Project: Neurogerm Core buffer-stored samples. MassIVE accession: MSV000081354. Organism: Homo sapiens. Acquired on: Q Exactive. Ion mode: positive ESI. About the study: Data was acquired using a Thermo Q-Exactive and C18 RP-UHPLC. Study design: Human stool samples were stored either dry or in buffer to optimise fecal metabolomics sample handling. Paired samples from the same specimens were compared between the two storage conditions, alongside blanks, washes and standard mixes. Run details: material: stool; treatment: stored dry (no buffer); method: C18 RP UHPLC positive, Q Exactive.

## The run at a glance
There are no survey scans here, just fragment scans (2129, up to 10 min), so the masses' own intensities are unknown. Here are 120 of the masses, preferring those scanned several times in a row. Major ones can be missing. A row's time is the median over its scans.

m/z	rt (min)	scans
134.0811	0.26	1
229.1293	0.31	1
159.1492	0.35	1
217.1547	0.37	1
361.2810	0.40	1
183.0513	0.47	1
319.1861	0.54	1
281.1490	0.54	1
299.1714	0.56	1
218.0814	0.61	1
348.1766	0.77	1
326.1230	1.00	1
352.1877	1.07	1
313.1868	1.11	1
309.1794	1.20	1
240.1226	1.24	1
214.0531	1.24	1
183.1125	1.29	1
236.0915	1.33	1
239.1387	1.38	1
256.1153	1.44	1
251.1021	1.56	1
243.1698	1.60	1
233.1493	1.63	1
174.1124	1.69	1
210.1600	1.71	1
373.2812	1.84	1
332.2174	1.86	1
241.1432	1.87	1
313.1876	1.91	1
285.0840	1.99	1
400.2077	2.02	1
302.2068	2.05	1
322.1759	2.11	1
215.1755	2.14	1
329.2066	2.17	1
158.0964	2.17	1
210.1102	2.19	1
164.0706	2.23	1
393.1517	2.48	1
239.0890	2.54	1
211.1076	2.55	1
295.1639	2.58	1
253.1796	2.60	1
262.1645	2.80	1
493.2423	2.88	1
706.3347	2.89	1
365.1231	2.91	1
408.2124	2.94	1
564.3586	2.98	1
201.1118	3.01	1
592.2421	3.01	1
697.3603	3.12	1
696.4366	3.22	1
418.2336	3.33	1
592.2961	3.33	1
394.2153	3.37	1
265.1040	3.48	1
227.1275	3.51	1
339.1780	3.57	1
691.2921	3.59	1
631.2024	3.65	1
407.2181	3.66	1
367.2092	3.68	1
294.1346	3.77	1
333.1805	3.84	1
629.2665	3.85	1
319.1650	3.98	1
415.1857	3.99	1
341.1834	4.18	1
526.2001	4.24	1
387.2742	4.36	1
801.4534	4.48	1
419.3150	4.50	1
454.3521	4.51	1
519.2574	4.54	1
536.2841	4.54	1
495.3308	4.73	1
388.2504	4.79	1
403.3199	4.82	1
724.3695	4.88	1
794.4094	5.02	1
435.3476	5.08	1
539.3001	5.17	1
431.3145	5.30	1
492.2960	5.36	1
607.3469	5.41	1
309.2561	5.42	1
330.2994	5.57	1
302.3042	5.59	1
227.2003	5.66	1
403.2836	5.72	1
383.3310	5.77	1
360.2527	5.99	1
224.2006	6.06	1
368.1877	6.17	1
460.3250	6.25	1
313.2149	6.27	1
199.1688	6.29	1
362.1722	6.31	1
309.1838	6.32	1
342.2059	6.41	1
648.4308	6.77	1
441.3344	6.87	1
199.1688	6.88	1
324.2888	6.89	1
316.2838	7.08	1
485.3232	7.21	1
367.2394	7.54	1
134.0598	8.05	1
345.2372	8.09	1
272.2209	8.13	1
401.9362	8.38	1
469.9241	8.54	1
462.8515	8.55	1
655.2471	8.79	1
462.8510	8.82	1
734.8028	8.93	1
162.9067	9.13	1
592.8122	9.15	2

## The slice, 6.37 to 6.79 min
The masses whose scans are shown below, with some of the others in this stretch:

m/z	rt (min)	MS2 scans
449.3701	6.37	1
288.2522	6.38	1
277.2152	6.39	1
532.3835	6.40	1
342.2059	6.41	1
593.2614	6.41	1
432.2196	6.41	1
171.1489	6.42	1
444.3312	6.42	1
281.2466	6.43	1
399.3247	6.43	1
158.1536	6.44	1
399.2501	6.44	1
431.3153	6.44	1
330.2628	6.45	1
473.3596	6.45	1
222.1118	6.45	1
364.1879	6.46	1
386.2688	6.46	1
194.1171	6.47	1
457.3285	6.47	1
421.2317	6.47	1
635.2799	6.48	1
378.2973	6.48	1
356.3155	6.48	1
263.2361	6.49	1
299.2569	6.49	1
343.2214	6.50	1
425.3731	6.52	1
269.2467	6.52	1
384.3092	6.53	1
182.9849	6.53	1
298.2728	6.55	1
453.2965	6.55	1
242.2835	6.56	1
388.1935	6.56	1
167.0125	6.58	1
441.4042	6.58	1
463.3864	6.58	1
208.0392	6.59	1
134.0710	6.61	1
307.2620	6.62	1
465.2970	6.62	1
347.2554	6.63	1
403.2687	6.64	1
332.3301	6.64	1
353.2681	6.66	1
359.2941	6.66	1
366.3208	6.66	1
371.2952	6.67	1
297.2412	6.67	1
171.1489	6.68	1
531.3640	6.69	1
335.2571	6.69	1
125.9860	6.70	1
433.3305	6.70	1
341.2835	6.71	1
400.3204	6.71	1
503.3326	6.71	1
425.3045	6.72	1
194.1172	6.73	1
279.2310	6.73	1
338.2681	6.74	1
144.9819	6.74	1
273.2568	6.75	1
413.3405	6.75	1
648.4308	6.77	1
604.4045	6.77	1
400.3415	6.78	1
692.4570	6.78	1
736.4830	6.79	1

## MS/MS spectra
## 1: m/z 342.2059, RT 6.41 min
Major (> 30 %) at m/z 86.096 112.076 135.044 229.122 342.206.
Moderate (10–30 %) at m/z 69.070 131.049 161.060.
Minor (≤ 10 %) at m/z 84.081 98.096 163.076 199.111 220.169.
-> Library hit: Pipernonaline; C21H27NO3; [M+H]+; c1cc(C=CCCCCC=CC(=O)N2CCCCC2)cc2c1OCO2. Compound class: Organoheterocyclic compounds > Benzodioxoles.
Peak formulas, by exact mass:
69.070 C5H9+
84.081 C5H10N+ tetrahydropyridinium (piperidine type)
86.096 C5H12N+
98.096 C6H12N+
112.076 C6H10NO+
131.049 C9H7O+
135.044 C8H7O2+
161.060 C10H9O2+
199.111 C14H15O+
220.169 C14H22NO+
229.122 C15H17O2+
342.206 C21H28NO3+ precursor

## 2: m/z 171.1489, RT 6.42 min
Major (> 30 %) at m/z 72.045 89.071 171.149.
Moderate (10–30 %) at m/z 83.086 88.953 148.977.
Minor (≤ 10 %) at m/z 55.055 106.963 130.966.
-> [M+H]+ of C9H18N2O; best candidate, uncertain: 3-Cyclohexyl-1,1-dimethylurea, CN(C)C(=O)NC1CCCCC1. Estimated probability 0.55.
Peak formulas, by exact mass:
55.055 C4H7+
72.045 C3H6NO+
83.086 C6H11+
89.071 C3H9N2O+
171.149 C9H19N2O+ precursor
Structure candidates for C9H18N2O [M+H]+, most likely first:
3-Cyclohexyl-1,1-dimethylurea, CN(C)C(=O)NC1CCCCC1 0.55
other 0.45

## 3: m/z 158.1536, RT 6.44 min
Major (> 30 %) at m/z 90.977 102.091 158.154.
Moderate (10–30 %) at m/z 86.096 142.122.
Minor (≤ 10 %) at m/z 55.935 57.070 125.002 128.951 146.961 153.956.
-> C9H20NO+; most likely C9H19NO as [M+H]+. No structure assigned. A better scan would help confirm this. Estimated probability 0.84.
Peak formulas, by exact mass:
57.070 C4H9+
86.096 C5H12N+
102.091 C5H12NO+
142.122 C8H16NO+
158.154 C9H20NO+ precursor

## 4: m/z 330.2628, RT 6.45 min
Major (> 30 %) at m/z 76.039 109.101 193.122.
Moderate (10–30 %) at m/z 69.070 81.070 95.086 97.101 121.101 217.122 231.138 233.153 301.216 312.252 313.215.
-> C18H36NO4+; most likely C18H35NO4 as [M+H]+. No structure assigned. Estimated probability 0.95. Class: Carboxylic acids and derivatives.
Peak formulas, by exact mass:
69.070 C5H9+
76.039 C2H6NO2+
81.070 C6H9+
95.086 C7H11+
97.101 C7H13+
109.101 C8H13+
121.101 C9H13+
312.252 C18H34NO3+
Structure candidates for C18H35NO4 [M+H]+, most likely first:
CCCCCCC(O)CCCCCCCCC(=O)NCC(=O)O (in silico) 0.05
O=C(O)CNC(=O)CCCCCCCCCCCCCCCO (in silico) 0.05
3-hydroxyhexadecanoyl glycine, CCCCCCCCCCCCCC(O)CC(=O)NCC(=O)O 0.04
other 0.86

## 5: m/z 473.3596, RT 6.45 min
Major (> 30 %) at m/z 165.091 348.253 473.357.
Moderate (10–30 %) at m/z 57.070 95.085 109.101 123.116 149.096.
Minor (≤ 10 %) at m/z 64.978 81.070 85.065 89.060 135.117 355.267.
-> Small ions: 135.117 C10H15+, 123.116 C9H15+, 109.101 C8H13+, 95.085 C7H11+, 89.060 C4H9O2+, 81.070 C6H9+, 57.070 C4H9+.

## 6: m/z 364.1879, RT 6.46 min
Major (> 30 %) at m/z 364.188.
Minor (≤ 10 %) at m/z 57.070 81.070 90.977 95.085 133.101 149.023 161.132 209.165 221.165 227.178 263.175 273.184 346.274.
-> Elutes with scan 1, and together they fit one molecule, C21H27NO3, as [M+H]+ there and [M+Na]+ here. So this ion is probably C21H27NNaO3+.
Peak formulas, by exact mass:
57.070 C4H9+
81.070 C6H9+
95.085 C7H11+
133.101 C10H13+
149.023 C8H5O3+
161.132 C12H17+
273.184 C18H25O2+
364.188 C21H27NNaO3+ precursor

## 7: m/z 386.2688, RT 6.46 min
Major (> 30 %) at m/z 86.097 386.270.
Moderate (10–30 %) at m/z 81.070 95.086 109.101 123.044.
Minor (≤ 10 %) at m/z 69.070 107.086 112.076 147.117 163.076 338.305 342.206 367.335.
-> Tentative composition C24H36NO3+. Estimated probability 0.79.
Peak formulas, by exact mass:
69.070 C5H9+
81.070 C6H9+
86.097 C5H12N+
95.086 C7H11+
107.086 C8H11+
109.101 C8H13+
112.076 C6H10NO+
123.044 C7H7O2+
147.117 C11H15+
163.076 C10H11O2+
342.206 C21H28NO3+
386.270 C24H36NO3+ precursor

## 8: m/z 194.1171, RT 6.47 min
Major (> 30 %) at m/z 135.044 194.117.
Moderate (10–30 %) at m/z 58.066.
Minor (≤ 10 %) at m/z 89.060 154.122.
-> [M]+ of C11H16NO2; best candidate, uncertain: (4-carboxyphenyl)methyl-trimethylazanium, C[N+](C)(C)Cc1ccc(C(=O)O)cc1. Estimated probability 0.57.
Peak formulas, by exact mass:
58.066 C3H8N+
135.044 C8H7O2+
194.117 C11H16NO2+ precursor
Structure candidates for C11H16NO2 [M]+, most likely first:
(4-carboxyphenyl)methyl-trimethylazanium, C[N+](C)(C)Cc1ccc(C(=O)O)cc1 0.57
(3-carboxyphenyl)methyl-trimethylazanium, C[N+](C)(C)Cc1cccc(C(=O)O)c1 0.06
other 0.37

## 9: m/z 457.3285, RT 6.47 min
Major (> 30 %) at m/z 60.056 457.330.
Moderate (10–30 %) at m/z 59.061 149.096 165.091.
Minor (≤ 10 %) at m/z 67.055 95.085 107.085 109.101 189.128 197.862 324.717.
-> Tentative composition C29H45O4+. A better scan would help confirm this. Estimated probability 0.77.
Peak formulas, by exact mass:
67.055 C5H7+
95.085 C7H11+
107.085 C8H11+
109.101 C8H13+
149.096 C10H13O+
165.091 C10H13O2+
189.128 C13H17O+
457.330 C29H45O4+ precursor
Structure candidates for C29H44O4 [M+H]+, most likely first:
CC(=CCCC(C)=CCCC1(C)CCc2c(C)c(O)c(C)c(C)c2O1)CCC=C(CO)CO 0.11
CC(=CCCC1(C)CCc2c(C)c(O)c(C)c(C)c2O1)CCC=C(C)CCCC(C)C(=O)O (in silico) 0.03
other 0.86

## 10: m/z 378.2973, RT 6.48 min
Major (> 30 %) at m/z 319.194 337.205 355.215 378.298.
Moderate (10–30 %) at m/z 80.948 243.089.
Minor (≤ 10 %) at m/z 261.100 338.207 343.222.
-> Tentative composition C21H41NNaO3+. This ion alone may not settle the call. Some main peaks are unassigned, so the spectrum may be mixed.

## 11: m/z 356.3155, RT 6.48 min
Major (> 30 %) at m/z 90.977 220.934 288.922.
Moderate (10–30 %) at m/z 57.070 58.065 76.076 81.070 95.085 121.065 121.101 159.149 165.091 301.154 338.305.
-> Tentative composition C21H42NO3+. Some main peaks are unassigned, so the spectrum may be mixed.

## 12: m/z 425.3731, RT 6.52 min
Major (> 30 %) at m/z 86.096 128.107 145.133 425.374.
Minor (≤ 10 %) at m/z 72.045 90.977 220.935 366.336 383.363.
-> C25H49N2O3+; most likely C25H48N2O3 as [M+H]+. No structure assigned. Estimated probability 0.93.
Peak formulas, by exact mass:
72.045 C3H6NO+
86.096 C5H12N+
128.107 C7H14NO+
145.133 C7H17N2O+
366.336 C23H44NO2+
383.363 C23H47N2O2+
425.374 C25H49N2O3+ precursor

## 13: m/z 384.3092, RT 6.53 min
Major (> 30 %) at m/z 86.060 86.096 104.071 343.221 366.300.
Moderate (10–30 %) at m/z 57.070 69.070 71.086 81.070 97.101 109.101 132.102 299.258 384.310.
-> Ion formula C22H42NO4+; adduct and structure open. Estimated probability 1.00.
Peak formulas, by exact mass:
57.070 C4H9+
69.070 C5H9+
71.086 C5H11+
81.070 C6H9+
86.060 C4H8NO+
86.096 C5H12N+
97.101 C7H13+
104.071 C4H10NO2+
109.101 C8H13+
132.102 C6H14NO2+
299.258 C18H35O3+
366.300 C22H40NO3+
384.310 C22H42NO4+ precursor

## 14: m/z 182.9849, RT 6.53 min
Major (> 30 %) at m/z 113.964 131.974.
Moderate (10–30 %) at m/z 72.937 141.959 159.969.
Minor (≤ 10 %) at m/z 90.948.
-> Reads as inorganic or metal-containing ion. Estimated probability 0.80.

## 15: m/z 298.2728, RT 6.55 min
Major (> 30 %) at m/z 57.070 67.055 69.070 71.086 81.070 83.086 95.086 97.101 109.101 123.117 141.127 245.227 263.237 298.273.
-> Ion formula C18H36NO2+; adduct and structure open. Estimated probability 1.00. Class: Fatty Acyls.
Peak formulas, by exact mass:
57.070 C4H9+
67.055 C5H7+
69.070 C5H9+
71.086 C5H11+
81.070 C6H9+
83.086 C6H11+
95.086 C7H11+
97.101 C7H13+
109.101 C8H13+
123.117 C9H15+
141.127 C9H17O+
245.227 C18H29+
263.237 C18H31O+
298.273 C18H36NO2+ precursor

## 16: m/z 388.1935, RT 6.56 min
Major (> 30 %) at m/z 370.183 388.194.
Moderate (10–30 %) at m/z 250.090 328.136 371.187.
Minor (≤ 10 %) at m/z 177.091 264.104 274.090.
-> Tentative composition C22H30NO3S+. Estimated probability 0.64.
Peak formulas, by exact mass:
177.091 C11H13O2+
250.090 C13H16NO2S+
264.104 C14H18NO2S+
274.090 C15H16NO2S+
328.136 C19H22NO2S+
370.183 C22H28NO2S+
388.194 C22H30NO3S+ precursor

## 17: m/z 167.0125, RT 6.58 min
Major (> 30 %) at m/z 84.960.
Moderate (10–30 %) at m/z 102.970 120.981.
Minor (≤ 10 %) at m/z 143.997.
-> Reads as inorganic or metal-containing ion. Estimated probability 0.80.

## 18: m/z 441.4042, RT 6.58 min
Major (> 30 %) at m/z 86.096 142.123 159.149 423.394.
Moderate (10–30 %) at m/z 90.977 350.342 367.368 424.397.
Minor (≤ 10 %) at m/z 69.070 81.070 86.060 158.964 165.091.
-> C26H53N2O3+; most likely C26H52N2O3 as [M+H]+. No structure assigned. Estimated probability 0.94.
Peak formulas, by exact mass:
69.070 C5H9+
81.070 C6H9+
86.060 C4H8NO+
86.096 C5H12N+
142.123 C8H16NO+
159.149 C8H19N2O+
165.091 C10H13O2+
350.342 C23H44NO+
367.368 C23H47N2O+
423.394 C26H51N2O2+

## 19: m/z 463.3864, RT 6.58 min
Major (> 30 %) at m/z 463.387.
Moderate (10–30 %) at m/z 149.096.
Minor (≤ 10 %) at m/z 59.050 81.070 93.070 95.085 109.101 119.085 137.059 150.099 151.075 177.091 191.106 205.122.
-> Elutes with scan 18, and the two masses fit one molecule, C26H52N2O3, as [M+H]+ there and [M+Na]+ here. The ion is then C26H52N2NaO3+.
Peak formulas, by exact mass:
59.050 C3H7O+
81.070 C6H9+
93.070 C7H9+
95.085 C7H11+
109.101 C8H13+
119.085 C9H11+
137.059 C8H9O2+
149.096 C10H13O+
151.075 C9H11O2+
177.091 C11H13O2+
191.106 C12H15O2+
205.122 C13H17O2+
463.387 C26H52N2NaO3+ precursor

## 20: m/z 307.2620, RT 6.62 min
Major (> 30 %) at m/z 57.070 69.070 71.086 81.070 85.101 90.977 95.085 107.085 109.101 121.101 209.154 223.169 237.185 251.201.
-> Ion formula C20H35O2+; adduct and structure open. Estimated probability 1.00.
Peak formulas, by exact mass:
57.070 C4H9+
69.070 C5H9+
71.086 C5H11+
81.070 C6H9+
85.101 C6H13+
95.085 C7H11+
107.085 C8H11+
109.101 C8H13+
121.101 C9H13+
209.154 C13H21O2+
223.169 C14H23O2+
237.185 C15H25O2+
251.201 C16H27O2+

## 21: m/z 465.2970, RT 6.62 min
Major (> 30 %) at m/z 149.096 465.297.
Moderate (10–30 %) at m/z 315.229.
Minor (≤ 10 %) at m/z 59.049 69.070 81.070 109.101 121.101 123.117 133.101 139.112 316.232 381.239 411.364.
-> Tentative composition C28H42NaO4+. This ion alone may not settle the call. Estimated probability 0.75.
Peak formulas, by exact mass:
59.049 C3H7O+
69.070 C5H9+
81.070 C6H9+
109.101 C8H13+
121.101 C9H13+
123.117 C9H15+
133.101 C10H13+
139.112 C9H15O+
149.096 C10H13O+
315.229 C19H32NaO2+
381.239 C23H34NaO3+
465.297 C28H42NaO4+ precursor

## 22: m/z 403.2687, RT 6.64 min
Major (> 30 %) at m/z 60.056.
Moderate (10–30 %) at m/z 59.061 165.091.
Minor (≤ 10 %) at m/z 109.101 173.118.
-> Small ions: 109.101 C8H13+, 59.061 C2H7N2+. Tentative formulas, best first: C22H35N4O3+ 0.28.

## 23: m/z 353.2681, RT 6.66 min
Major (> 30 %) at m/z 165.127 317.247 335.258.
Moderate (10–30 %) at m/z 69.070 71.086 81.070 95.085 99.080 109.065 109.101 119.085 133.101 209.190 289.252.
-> C21H37O4+; most likely C21H36O4 as [M+H]+. No structure assigned. Estimated probability 0.92.
Peak formulas, by exact mass:
69.070 C5H9+
71.086 C5H11+
81.070 C6H9+
95.085 C7H11+
99.080 C6H11O+
109.065 C7H9O+
109.101 C8H13+
119.085 C9H11+
133.101 C10H13+
165.127 C11H17O+
209.190 C14H25O+
289.252 C20H33O+
317.247 C21H33O2+
335.258 C21H35O3+

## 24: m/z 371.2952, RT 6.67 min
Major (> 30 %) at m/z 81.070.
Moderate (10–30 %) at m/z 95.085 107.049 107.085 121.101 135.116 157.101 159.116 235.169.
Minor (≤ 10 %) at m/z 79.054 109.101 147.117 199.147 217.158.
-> Tentatively Methyl Deoxycholate, COC(=O)CCC(C)C1CCC2C3CCC4CC(O)CCC4(C)C3CC(O)C12C or a related isomer (C25H42O4, [M+H-2H2O]+). A better scan would help confirm this. Estimated probability 0.66.
Peak formulas, by exact mass:
79.054 C6H7+
81.070 C6H9+
95.085 C7H11+
107.049 C7H7O+
107.085 C8H11+
109.101 C8H13+
121.101 C9H13+
135.116 C10H15+
147.117 C11H15+
157.101 C12H13+
159.116 C12H15+
199.147 C15H19+
217.158 C15H21O+
235.169 C15H23O2+
Structure candidates, most likely first:
Methyl Deoxycholate, COC(=O)CCC(C)C1CCC2C3CCC4CC(O)CCC4(C)C3CC(O)C12C as [M+H-2H2O]+ 0.35
COC(=O)CCC(C)C1CCC2C3C(O)CC4CC(O)CCC4(C)C3CCC12C as [M+H-2H2O]+ 0.04
COC(=O)CCC(C)C1CCC2C3CCC4C=CCCC4(C)C3CC(O)C12C as [M+H-H2O]+ 0.04
COC(=O)CCC(C)C1CCC2C3CCC4CC(O)CCC4(C)C3C(O)CC12C as [M+H-2H2O]+ 0.03
other 0.54

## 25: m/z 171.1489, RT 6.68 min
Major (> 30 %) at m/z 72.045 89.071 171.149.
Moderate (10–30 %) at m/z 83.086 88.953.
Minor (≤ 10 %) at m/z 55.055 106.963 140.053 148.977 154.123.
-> [M+H]+ of C9H18N2O; best candidate, uncertain: 3-Cyclohexyl-1,1-dimethylurea, CN(C)C(=O)NC1CCCCC1. Estimated probability 0.55.
Peak formulas, by exact mass:
55.055 C4H7+
72.045 C3H6NO+
83.086 C6H11+
89.071 C3H9N2O+
154.123 C9H16NO+
171.149 C9H19N2O+ precursor
Structure candidates for C9H18N2O [M+H]+, most likely first:
3-Cyclohexyl-1,1-dimethylurea, CN(C)C(=O)NC1CCCCC1 0.55
other 0.45

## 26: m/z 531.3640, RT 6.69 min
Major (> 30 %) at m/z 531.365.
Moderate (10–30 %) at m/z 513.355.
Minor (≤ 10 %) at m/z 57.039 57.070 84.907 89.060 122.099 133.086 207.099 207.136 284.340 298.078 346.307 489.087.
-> Tentative composition C30H52NaO6+. Estimated probability 0.76.
Peak formulas, by exact mass:
57.070 C4H9+
207.099 C10H16NaO3+
207.136 C11H20NaO2+
513.355 C30H50NaO5+
531.365 C30H52NaO6+ precursor

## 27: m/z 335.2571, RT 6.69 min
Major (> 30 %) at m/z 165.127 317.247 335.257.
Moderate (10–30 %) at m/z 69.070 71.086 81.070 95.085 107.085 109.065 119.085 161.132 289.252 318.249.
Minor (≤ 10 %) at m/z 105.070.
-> Elutes with scan 23, and together they fit one molecule, C21H36O4, as [M+H]+ there and [M+H-H2O]+ here. So this ion is probably C21H35O3+.
Peak formulas, by exact mass:
69.070 C5H9+
71.086 C5H11+
81.070 C6H9+
95.085 C7H11+
105.070 C8H9+
107.085 C8H11+
109.065 C7H9O+
119.085 C9H11+
161.132 C12H17+
165.127 C11H17O+
289.252 C20H33O+
317.247 C21H33O2+
335.257 C21H35O3+ precursor

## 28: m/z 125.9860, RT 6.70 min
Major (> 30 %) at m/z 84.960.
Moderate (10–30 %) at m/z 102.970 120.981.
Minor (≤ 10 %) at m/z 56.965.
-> Probably not a sample metabolite as such: calcium adduct ion, CaC3H4NO2+. Estimated probability 0.65.

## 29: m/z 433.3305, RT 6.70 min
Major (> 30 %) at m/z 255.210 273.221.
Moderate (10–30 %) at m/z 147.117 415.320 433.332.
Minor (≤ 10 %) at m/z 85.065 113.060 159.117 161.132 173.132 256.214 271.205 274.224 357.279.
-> Tentatively Barbourgenin, CC1C2C(CC3C4CCC5CC(O)CCC5(C)C4CCC32C)OC12CCC(CO)CO2 or a related isomer (C27H44O4, [M+H]+). Estimated probability 0.50.
Peak formulas, by exact mass:
85.065 C5H9O+
113.060 C6H9O2+
147.117 C11H15+
159.117 C12H15+
161.132 C12H17+
173.132 C13H17+
255.210 C19H27+
271.205 C19H27O+
273.221 C19H29O+
357.279 C24H37O2+
415.320 C27H43O3+
433.332 C27H45O4+ precursor

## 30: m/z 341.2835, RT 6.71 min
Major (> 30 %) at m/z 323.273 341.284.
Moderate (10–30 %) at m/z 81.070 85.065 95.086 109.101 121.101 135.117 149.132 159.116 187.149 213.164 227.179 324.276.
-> Ion formula C24H37O+; adduct and structure open. Estimated probability 1.00. Class: Steroids and steroid derivatives.
Peak formulas, by exact mass:
81.070 C6H9+
85.065 C5H9O+
95.086 C7H11+
109.101 C8H13+
121.101 C9H13+
135.117 C10H15+
149.132 C11H17+
159.116 C12H15+
187.149 C14H19+
213.164 C16H21+
227.179 C17H23+
323.273 C24H35+
341.284 C24H37O+ precursor

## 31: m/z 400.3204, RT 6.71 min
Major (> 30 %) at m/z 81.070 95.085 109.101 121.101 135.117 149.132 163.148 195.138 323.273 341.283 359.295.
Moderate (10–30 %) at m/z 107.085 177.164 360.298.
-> Ion formula C26H42NO2+; adduct and structure open. Estimated probability 0.97. Class: Steroids and steroid derivatives.
Peak formulas, by exact mass:
81.070 C6H9+
95.085 C7H11+
107.085 C8H11+
109.101 C8H13+
121.101 C9H13+
135.117 C10H15+
149.132 C11H17+
163.148 C12H19+
177.164 C13H21+
195.138 C12H19O2+
323.273 C24H35+
341.283 C24H37O+
359.295 C24H39O2+

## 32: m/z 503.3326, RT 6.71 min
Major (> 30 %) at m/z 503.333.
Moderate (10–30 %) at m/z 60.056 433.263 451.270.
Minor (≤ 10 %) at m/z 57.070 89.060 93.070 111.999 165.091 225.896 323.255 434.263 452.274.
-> Small ions: 93.070 C7H9+, 89.060 C4H9O2+, 57.070 C4H9+.

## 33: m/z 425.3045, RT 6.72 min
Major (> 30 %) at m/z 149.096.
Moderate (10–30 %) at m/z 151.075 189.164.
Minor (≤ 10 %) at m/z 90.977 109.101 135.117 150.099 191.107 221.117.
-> Tentative composition C28H41O3+. Estimated probability 0.76.
Peak formulas, by exact mass:
109.101 C8H13+
135.117 C10H15+
149.096 C10H13O+
151.075 C9H11O2+
189.164 C14H21+
191.107 C12H15O2+
221.117 C13H17O3+

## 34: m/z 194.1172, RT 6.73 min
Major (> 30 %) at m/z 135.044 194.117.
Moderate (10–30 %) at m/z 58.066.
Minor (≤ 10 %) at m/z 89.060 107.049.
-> [M]+ of C11H16NO2; best candidate, uncertain: (4-carboxyphenyl)methyl-trimethylazanium, C[N+](C)(C)Cc1ccc(C(=O)O)cc1. Estimated probability 0.58.
Peak formulas, by exact mass:
58.066 C3H8N+
107.049 C7H7O+
135.044 C8H7O2+
194.117 C11H16NO2+ precursor
Structure candidates for C11H16NO2 [M]+, most likely first:
(4-carboxyphenyl)methyl-trimethylazanium, C[N+](C)(C)Cc1ccc(C(=O)O)cc1 0.58
(3-carboxyphenyl)methyl-trimethylazanium, C[N+](C)(C)Cc1cccc(C(=O)O)c1 0.06
other 0.36

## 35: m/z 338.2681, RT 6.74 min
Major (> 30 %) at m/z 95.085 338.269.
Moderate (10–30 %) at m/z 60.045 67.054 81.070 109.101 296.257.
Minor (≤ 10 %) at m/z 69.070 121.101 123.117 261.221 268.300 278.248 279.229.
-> Ion formula C20H36NO3+; adduct and structure open. Estimated probability 1.00.
Peak formulas, by exact mass:
60.045 C2H6NO+
67.054 C5H7+
69.070 C5H9+
81.070 C6H9+
95.085 C7H11+
109.101 C8H13+
121.101 C9H13+
123.117 C9H15+
261.221 C18H29O+
278.248 C18H32NO+
296.257 C18H34NO2+
338.269 C20H36NO3+ precursor

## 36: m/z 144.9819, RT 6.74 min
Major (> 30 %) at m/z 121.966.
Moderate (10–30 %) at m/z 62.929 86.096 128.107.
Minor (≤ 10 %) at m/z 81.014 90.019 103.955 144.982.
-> Reads as inorganic or metal-containing ion. A better scan would help confirm this. Estimated probability 0.78.

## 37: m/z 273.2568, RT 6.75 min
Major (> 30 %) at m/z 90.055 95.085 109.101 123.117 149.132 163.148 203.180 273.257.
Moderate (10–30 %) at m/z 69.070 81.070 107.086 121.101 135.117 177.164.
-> Ion formula C20H33+; adduct and structure open. Estimated probability 1.00.
Peak formulas, by exact mass:
69.070 C5H9+
81.070 C6H9+
95.085 C7H11+
107.086 C8H11+
109.101 C8H13+
121.101 C9H13+
123.117 C9H15+
135.117 C10H15+
149.132 C11H17+
163.148 C12H19+
177.164 C13H21+
203.180 C15H23+
273.257 C20H33+ precursor

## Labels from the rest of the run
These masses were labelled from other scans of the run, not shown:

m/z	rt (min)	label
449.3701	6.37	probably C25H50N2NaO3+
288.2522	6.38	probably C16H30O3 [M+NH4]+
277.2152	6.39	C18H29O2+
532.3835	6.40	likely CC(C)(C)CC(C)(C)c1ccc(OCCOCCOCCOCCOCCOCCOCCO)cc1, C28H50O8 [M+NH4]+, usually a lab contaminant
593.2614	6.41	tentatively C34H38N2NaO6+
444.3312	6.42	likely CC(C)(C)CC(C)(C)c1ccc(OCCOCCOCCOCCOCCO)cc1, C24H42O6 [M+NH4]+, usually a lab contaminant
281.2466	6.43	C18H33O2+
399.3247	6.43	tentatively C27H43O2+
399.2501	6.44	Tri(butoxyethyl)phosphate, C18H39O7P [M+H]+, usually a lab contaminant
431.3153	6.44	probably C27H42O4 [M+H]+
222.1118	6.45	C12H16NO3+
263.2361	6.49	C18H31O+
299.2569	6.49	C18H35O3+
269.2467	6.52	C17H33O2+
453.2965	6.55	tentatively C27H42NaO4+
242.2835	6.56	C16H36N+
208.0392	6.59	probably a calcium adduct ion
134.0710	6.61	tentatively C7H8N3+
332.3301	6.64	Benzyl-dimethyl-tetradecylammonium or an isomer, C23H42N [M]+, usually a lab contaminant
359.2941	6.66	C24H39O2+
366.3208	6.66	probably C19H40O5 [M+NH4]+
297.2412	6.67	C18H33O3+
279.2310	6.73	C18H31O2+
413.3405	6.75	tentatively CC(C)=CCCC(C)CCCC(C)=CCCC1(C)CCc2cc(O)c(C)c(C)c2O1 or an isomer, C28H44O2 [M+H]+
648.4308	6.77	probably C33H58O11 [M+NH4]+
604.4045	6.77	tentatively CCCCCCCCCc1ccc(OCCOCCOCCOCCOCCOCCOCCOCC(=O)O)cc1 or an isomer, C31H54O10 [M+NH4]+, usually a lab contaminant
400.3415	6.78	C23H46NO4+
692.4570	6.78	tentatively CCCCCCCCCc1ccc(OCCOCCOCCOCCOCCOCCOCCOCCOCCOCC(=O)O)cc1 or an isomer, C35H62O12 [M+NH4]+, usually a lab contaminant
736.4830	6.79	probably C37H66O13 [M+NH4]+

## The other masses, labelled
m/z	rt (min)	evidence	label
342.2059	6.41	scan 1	putatively Pipernonaline, C21H27NO3 [M+H]+
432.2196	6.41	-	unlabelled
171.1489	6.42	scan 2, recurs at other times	tentatively 3-Cyclohexyl-1,1-dimethylurea, C9H18N2O [M+H]+ (perhaps background, or a peak's tail)
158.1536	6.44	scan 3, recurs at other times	probably C9H19NO [M+H]+ (perhaps background, or a peak's tail)
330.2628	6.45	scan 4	probably C18H35NO4 [M+H]+
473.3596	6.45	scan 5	unlabelled
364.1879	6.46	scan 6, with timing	probably [M+Na]+ of the molecule that gives 342.2059 (putatively Pipernonaline)
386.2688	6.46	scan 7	tentatively C24H36NO3+
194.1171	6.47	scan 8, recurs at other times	tentatively (4-carboxyphenyl)methyl-trimethylazanium, C11H16NO2 [M]+, usually a lab contaminant (perhaps background, or a peak's tail)
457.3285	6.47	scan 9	tentatively C29H45O4+
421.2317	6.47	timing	probably [M+Na]+ of the molecule that gives 399.2501 (Tri(butoxyethyl)phosphate), usually a lab contaminant
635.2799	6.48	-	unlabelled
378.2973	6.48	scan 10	tentatively C21H41NNaO3+ (the spectrum may be mixed)
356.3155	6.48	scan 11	tentatively C21H42NO3+ (the spectrum may be mixed)
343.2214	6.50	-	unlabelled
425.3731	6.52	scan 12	probably C25H48N2O3 [M+H]+
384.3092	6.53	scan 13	C22H42NO4+
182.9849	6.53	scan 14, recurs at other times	probably an inorganic or metal-containing ion (perhaps background, or a peak's tail)
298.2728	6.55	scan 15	C18H36NO2+
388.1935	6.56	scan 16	tentatively C22H30NO3S+
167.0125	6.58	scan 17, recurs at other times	probably an inorganic or metal-containing ion (perhaps background, or a peak's tail)
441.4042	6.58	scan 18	probably C26H52N2O3 [M+H]+
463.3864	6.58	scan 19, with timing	probably [M+Na]+ of the molecule that gives 441.4042 (C26H52N2O3)
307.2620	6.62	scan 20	C20H35O2+
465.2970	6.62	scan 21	tentatively C28H42NaO4+
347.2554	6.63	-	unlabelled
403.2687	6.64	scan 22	unlabelled
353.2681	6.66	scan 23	probably C21H36O4 [M+H]+
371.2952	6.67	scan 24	tentatively Methyl Deoxycholate or an isomer, C25H42O4 [M+H-2H2O]+
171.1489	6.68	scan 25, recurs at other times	tentatively 3-Cyclohexyl-1,1-dimethylurea, C9H18N2O [M+H]+ (perhaps background, or a peak's tail)
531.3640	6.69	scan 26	tentatively C30H52NaO6+
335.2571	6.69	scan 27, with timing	probably [M+H-H2O]+ of the molecule that gives 353.2681 (C21H36O4)
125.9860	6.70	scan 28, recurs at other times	probably a calcium adduct ion (perhaps background, or a peak's tail)
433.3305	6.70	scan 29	tentatively Barbourgenin or an isomer, C27H44O4 [M+H]+
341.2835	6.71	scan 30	C24H37O+
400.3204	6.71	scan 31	C26H42NO2+
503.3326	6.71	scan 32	unlabelled
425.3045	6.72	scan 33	tentatively C28H41O3+
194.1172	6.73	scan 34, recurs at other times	tentatively (4-carboxyphenyl)methyl-trimethylazanium, C11H16NO2 [M]+, usually a lab contaminant (perhaps background, or a peak's tail)
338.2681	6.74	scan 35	C20H36NO3+
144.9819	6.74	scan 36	probably an inorganic or metal-containing ion
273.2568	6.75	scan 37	C20H33+

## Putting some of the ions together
- At 6.41 min, 2 masses probably come from one molecule, putatively Pipernonaline (C21H27NO3): 342.2059 [M+H]+ and 364.1879 [M+Na]+.
- At 6.44 min, 2 masses probably come from one molecule, Tri(butoxyethyl)phosphate (C18H39O7P), usually a lab contaminant: 399.2501 [M+H]+ and 421.2317 [M+Na]+.
- At 6.58 min, 2 masses probably come from one molecule, C26H52N2O3: 441.4042 [M+H]+ and 463.3864 [M+Na]+.
- At 6.66 min, 2 masses probably come from one molecule, C21H36O4: 353.2681 [M+H]+ and 335.2571 [M+H-H2O]+.